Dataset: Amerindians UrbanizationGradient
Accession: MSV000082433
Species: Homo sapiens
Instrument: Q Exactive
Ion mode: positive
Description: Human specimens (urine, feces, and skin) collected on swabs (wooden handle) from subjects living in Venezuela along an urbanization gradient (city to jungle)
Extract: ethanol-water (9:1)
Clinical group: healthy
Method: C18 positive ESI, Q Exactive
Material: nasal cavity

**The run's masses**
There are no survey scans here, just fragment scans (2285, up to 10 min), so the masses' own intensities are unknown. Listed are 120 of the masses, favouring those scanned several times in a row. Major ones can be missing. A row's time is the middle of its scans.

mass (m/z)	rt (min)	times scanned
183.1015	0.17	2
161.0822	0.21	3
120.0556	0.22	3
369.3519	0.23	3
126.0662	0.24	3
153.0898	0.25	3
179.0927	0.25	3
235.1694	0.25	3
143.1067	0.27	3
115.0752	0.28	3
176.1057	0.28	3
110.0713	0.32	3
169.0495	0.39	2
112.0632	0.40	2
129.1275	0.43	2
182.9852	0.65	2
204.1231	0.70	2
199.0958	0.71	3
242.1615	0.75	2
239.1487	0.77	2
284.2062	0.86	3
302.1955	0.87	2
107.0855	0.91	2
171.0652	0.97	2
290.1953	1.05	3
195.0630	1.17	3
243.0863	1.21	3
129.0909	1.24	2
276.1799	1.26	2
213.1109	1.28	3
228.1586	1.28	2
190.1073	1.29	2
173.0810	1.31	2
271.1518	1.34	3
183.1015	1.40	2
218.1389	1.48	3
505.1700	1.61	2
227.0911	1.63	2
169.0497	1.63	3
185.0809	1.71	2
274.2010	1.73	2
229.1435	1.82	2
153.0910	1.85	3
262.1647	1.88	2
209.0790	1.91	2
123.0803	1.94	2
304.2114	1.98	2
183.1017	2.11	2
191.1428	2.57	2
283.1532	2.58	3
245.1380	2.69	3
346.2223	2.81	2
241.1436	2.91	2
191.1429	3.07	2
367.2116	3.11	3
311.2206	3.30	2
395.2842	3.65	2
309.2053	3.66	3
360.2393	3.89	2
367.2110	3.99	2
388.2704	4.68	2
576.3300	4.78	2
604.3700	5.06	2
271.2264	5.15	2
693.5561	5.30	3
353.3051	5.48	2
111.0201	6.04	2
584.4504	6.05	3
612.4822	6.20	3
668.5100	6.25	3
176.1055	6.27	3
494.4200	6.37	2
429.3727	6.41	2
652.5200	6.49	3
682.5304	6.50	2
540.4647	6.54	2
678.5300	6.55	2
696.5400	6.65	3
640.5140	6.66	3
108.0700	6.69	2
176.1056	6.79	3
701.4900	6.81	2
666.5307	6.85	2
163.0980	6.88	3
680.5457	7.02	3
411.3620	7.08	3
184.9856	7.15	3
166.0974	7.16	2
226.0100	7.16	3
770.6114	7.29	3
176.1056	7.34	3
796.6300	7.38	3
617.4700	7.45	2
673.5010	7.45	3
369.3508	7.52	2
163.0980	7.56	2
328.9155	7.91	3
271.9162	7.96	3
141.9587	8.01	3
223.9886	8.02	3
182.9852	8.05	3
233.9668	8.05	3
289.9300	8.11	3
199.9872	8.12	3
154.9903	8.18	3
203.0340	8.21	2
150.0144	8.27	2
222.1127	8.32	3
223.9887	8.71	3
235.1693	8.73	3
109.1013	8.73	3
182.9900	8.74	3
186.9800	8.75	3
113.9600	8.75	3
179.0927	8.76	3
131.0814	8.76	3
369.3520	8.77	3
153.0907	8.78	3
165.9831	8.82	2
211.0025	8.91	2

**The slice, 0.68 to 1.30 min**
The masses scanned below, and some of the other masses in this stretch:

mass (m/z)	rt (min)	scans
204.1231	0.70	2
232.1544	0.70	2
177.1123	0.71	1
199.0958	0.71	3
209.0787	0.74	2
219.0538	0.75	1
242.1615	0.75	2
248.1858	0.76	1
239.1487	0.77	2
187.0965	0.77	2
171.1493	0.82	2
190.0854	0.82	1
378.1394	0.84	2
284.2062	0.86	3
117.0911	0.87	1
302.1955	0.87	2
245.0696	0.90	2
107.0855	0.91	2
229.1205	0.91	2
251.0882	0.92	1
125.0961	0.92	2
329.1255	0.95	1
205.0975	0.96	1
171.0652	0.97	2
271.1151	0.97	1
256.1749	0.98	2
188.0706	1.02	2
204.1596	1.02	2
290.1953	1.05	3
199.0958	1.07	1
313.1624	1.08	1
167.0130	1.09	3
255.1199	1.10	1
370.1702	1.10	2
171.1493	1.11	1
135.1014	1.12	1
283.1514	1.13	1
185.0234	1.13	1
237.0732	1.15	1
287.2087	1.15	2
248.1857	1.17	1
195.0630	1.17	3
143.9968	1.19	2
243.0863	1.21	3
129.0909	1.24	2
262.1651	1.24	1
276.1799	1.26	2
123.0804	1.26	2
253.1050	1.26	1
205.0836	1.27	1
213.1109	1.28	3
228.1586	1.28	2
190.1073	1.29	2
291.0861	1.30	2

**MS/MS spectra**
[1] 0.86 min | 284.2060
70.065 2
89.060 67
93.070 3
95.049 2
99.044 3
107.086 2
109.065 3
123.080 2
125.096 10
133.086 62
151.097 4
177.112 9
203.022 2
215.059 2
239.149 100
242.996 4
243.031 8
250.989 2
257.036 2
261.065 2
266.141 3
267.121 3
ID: C12H30NO6+; most likely C12H26O6 as [M+NH4]+. No structure assigned. Confidence 0.84.
Chance of each structure for C12H26O6 [M+NH4]+: 3,6,9,12,15-Pentaoxaheptadecan-1-ol, CCOCCOCCOCCOCCOCCO (0.30); other (0.70)
Peak assignments: 239.149 = C10H23O6+; 151.097 = C6H15O4+; 89.060 = C4H9O2+

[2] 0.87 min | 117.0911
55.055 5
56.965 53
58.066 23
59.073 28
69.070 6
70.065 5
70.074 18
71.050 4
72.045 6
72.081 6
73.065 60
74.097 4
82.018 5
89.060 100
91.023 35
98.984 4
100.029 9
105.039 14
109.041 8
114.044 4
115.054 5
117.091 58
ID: C6H13O2+; most likely C6H12O2 as [M+H]+. No structure assigned.

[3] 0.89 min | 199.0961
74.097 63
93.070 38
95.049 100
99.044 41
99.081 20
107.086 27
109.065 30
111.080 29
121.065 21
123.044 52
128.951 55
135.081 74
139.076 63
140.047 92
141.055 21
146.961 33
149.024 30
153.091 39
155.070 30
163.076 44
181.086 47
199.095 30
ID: C10H15O4+; most likely C10H14O4 as [M+H]+. No structure assigned. This scan alone may not settle the call. Confidence 0.90.
Peak assignments: 199.095 = precursor; 181.086 = C10H13O3+; 163.076 = C10H11O2+; 155.070 = C8H11O3+; 153.091 = C9H13O2+; 141.055 = C7H9O3+; 140.047 = C7H8O3+•; 139.076 = C8H11O2+; 123.044 = C7H7O2+; 121.065 = C8H9O+; 111.080 = C7H11O+; 109.065 = C7H9O+; 107.086 = C8H11+; 99.081 = C6H11O+; 99.044 = C5H7O2+; 95.049 = C6H7O+; 93.070 = C7H9+

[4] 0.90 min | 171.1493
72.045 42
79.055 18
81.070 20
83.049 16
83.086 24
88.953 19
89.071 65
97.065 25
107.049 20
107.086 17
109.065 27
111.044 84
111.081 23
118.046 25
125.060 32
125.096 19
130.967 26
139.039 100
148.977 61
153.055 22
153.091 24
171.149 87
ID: Best ion formula, uncertain: C9H19N2O+. Much of the strong signal is not assigned to this ion.

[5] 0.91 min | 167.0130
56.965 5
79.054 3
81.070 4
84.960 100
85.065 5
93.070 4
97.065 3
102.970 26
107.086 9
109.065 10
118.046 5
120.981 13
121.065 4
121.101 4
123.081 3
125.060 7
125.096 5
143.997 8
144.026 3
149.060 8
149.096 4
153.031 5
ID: Likely calcium adduct ion: CaC5H7N2O2+. This scan alone may not settle the call. Confidence 0.86.

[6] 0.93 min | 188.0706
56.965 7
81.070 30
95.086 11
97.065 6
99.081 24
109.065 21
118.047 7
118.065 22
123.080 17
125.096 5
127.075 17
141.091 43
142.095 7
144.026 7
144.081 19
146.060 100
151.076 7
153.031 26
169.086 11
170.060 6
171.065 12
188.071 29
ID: The ion is C11H10NO2+.

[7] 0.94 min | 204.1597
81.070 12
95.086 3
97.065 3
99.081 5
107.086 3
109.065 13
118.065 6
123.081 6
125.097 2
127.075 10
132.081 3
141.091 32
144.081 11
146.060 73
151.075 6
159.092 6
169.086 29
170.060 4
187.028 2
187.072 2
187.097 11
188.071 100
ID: Best ion formula, uncertain: C10H22NO3+. This scan alone may not settle the call. Much of the strong signal is not assigned to this ion.

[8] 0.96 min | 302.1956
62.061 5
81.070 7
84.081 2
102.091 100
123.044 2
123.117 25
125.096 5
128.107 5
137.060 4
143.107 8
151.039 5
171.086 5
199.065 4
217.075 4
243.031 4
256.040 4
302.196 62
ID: [M+H]+ of C15H27NO5; best candidate, uncertain: CC1(C)CC(OC(=O)CCC(=O)O)CC(C)(C)N1CCO. Confidence 0.62.
Chance of each structure for C15H27NO5 [M+H]+: CC1(C)CC(OC(=O)CCC(=O)O)CC(C)(C)N1CCO (0.62); CC1(C)CC(O)CC(C)(C)N1CCOC(=O)CCC(=O)O (0.05); CCON1C(C)(C)CC(OC(=O)CCC(=O)O)CC1(C)C (0.04); CC(O)N1C(C)(C)CC(OC(=O)CCC(=O)O)CC1(C)C (0.03); other (0.26)
Peak assignments: 302.196 = precursor; 151.039 = C8H7O3+; 143.107 = C8H15O2+; 128.107 = C7H14NO+; 123.117 = C9H15+; 102.091 = C5H12NO+; 81.070 = C6H9+; 62.061 = C2H8NO+

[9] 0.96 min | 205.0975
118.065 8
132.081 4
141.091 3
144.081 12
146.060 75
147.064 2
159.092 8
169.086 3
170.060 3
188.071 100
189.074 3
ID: C11H12N2O2, seen as [M+H]+. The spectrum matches Tryptophan, NC(Cc1c[nH]c2ccccc12)C(=O)O (MSI level 2). Alternative with the same formula: O=C(O)CNCc1c[nH]c2ccccc12.
Peak assignments: 188.071 = C11H10NO2+; 170.060 = C11H8NO+; 159.092 = C10H11N2+; 146.060 = C9H8NO+; 144.081 = C10H10N+; 132.081 = C9H10N+; 118.065 = C8H8N+

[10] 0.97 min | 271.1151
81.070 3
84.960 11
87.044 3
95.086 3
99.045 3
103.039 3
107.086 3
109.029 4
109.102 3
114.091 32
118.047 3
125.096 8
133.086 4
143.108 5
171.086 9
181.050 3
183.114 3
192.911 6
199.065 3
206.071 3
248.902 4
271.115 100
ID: Best ion formula, uncertain: C11H20NaO6+. This scan alone may not settle the call.

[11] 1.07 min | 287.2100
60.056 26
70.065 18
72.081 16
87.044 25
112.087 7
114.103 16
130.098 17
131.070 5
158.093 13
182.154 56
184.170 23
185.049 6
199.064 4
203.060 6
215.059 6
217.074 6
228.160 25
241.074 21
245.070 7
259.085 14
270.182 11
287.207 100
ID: C13H27N4O3+; most likely C13H26N4O3 as [M+H]+. No structure assigned. Confidence 0.71.
Peak assignments: 287.207 = precursor; 270.182 = C13H24N3O3+; 228.160 = C12H22NO3+; 184.170 = C11H22NO+; 182.154 = C11H20NO+; 158.093 = C6H12N3O2+; 131.070 = C6H11O3+; 130.098 = C5H12N3O+; 114.103 = C5H12N3+; 112.087 = C5H10N3+; 87.044 = C4H7O2+; 72.081 = C4H10N+; 70.065 = C4H8N+

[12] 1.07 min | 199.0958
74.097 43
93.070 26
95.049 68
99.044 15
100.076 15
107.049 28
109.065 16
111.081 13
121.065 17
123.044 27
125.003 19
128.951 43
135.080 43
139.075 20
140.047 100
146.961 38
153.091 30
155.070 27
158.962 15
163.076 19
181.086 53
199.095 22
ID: The ion is C10H15O4+. This scan alone may not settle the call. Confidence 0.96.
Peak assignments: 199.095 = precursor; 181.086 = C10H13O3+; 163.076 = C10H11O2+; 155.070 = C8H11O3+; 153.091 = C9H13O2+; 140.047 = C7H8O3+•; 139.075 = C8H11O2+; 123.044 = C7H7O2+; 121.065 = C8H9O+; 111.081 = C7H11O+; 109.065 = C7H9O+; 107.049 = C7H7O+; 99.044 = C5H7O2+; 95.049 = C6H7O+; 93.070 = C7H9+

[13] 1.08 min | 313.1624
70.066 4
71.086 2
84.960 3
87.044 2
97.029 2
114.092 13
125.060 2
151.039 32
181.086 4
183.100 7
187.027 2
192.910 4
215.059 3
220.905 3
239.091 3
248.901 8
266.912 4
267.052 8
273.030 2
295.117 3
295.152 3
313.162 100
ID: By mass alone: 87.044 C4H7O2+, 71.086 C5H11+, 70.066 C4H8N+.

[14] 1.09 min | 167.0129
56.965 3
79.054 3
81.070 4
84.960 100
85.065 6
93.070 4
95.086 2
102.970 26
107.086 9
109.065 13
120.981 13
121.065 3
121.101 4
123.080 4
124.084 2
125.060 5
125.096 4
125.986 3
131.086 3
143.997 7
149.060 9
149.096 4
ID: Likely inorganic or metal-containing ion. Confidence 0.80.

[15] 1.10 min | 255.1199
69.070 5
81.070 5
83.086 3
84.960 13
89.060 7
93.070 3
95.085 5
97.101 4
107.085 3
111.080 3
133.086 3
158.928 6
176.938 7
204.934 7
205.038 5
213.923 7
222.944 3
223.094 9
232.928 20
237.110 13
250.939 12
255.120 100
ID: Best ion formula, uncertain: C11H20NaO5+.

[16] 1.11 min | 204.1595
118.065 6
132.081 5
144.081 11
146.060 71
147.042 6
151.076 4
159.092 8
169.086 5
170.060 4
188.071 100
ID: Best ion formula, uncertain: C10H22NO3+. This scan alone may not settle the call. Much of the strong signal is not assigned to this ion.

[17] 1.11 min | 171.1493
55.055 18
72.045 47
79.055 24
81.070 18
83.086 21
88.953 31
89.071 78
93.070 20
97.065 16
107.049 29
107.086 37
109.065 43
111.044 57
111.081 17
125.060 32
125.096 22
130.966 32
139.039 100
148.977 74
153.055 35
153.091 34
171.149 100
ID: Best ion formula, uncertain: C9H19N2O+.

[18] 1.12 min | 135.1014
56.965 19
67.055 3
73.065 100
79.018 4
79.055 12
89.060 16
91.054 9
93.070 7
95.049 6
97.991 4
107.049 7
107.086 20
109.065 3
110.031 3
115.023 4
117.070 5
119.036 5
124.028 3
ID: C6H15O3+; most likely C6H14O3 as [M+H]+. No structure assigned. This scan alone may not settle the call. Confidence 0.91.
Chance of each structure for C6H14O3 [M+H]+: 2-(2-Ethoxyethoxy)ethanol, CCOCCOCCO (0.47); 2-(1-ethoxyethoxy)ethanol, CCOC(C)OCCO (0.03); other (0.50)
Peak assignments: 89.060 = C4H9O2+; 73.065 = C4H9O+

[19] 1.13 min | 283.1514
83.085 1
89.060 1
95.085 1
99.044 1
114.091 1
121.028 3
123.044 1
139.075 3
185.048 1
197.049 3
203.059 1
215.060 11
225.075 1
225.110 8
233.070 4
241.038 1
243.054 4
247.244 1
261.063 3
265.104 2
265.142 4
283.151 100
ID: C13H24NaO5+; most likely C13H24O5 as [M+Na]+. No structure assigned.

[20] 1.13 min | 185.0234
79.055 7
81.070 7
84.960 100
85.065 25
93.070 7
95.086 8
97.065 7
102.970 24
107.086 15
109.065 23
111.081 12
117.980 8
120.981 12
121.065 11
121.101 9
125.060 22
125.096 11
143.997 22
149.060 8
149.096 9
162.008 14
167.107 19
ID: Likely calcium adduct ion: CaC6H8N3Na+. Confidence 0.73.

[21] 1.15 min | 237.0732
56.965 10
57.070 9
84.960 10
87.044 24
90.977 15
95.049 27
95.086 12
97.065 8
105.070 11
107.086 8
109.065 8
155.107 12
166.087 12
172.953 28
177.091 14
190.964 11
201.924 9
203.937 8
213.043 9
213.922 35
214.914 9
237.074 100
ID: The ion is C10H14NaO5+. This scan alone may not settle the call.

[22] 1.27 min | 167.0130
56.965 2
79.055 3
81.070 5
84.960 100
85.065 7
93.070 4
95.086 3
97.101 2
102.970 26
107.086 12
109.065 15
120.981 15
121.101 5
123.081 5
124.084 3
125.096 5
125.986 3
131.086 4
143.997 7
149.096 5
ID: Likely inorganic or metal-containing ion. Confidence 0.80.

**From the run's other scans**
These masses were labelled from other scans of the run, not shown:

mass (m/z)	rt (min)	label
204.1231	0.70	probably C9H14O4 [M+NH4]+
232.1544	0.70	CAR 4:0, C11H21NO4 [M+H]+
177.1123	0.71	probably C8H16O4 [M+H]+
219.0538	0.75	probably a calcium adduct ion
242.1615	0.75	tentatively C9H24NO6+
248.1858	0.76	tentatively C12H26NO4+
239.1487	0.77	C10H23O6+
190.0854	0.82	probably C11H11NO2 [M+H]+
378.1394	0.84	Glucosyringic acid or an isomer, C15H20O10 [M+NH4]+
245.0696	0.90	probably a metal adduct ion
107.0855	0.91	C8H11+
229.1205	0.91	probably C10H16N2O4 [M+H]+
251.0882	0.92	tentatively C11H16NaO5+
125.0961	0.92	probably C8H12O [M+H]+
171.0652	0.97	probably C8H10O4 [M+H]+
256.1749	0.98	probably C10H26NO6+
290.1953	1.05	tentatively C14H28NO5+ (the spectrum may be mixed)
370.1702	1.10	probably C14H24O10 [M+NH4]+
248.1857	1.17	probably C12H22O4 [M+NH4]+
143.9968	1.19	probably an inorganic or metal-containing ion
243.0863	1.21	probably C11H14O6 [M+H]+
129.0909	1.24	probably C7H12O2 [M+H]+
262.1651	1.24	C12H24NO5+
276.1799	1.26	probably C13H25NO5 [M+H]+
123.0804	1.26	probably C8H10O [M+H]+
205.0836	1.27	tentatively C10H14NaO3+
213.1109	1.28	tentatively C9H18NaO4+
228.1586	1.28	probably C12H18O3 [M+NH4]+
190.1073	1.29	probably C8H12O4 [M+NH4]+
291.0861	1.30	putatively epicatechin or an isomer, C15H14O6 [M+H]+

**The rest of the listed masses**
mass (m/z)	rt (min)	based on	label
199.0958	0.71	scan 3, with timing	probably C10H14O4 [M+H]+, though it may just be [M+Na]+ of the molecule that gives 177.1123 (C8H16O4)
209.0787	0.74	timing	probably [M+Na]+ of the molecule that gives 204.1231 (C9H14O4)
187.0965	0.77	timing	probably [M+H]+ of the molecule that gives 204.1231 (C9H14O4)
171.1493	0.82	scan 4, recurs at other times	tentatively C9H19N2O+ (the spectrum may be mixed) (perhaps background, or a peak's tail)
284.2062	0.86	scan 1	probably C12H26O6 [M+NH4]+
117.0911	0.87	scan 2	probably C6H12O2 [M+H]+
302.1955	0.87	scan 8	tentatively CC1(C)CC(OC(=O)CCC(=O)O)CC(C)(C)N1CCO, C15H27NO5 [M+H]+, usually a lab contaminant
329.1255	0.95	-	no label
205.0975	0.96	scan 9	putatively Tryptophan or an isomer, C11H12N2O2 [M+H]+
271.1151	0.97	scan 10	tentatively C11H20NaO6+
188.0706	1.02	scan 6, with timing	probably [M+H-NH3]+ of the molecule that gives 205.0975 (putatively Tryptophan or an isomer)
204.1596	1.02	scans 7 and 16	tentatively C10H22NO3+ (the spectrum may be mixed)
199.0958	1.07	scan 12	probably C10H15O4+
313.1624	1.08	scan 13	no label
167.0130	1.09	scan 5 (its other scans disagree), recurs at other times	probably a calcium adduct ion (perhaps background, or a peak's tail)
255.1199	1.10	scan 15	tentatively C11H20NaO5+
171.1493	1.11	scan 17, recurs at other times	tentatively C9H19N2O+ (perhaps background, or a peak's tail)
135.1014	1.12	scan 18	probably C6H14O3 [M+H]+
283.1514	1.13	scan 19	probably C13H24O5 [M+Na]+
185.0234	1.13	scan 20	probably a calcium adduct ion
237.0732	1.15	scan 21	probably C10H14NaO5+
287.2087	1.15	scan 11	probably C13H26N4O3 [M+H]+
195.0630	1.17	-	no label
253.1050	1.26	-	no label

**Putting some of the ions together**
- At 0.70 min, 3 masses probably come from one molecule, C9H14O4: 204.1231 [M+NH4]+, 187.0965 [M+H]+ and 209.0787 [M+Na]+.
- At 0.96 min, 2 masses probably come from one molecule, putatively Tryptophan or an isomer (C11H12N2O2): 205.0975 [M+H]+ and 188.0706 [M+H-NH3]+.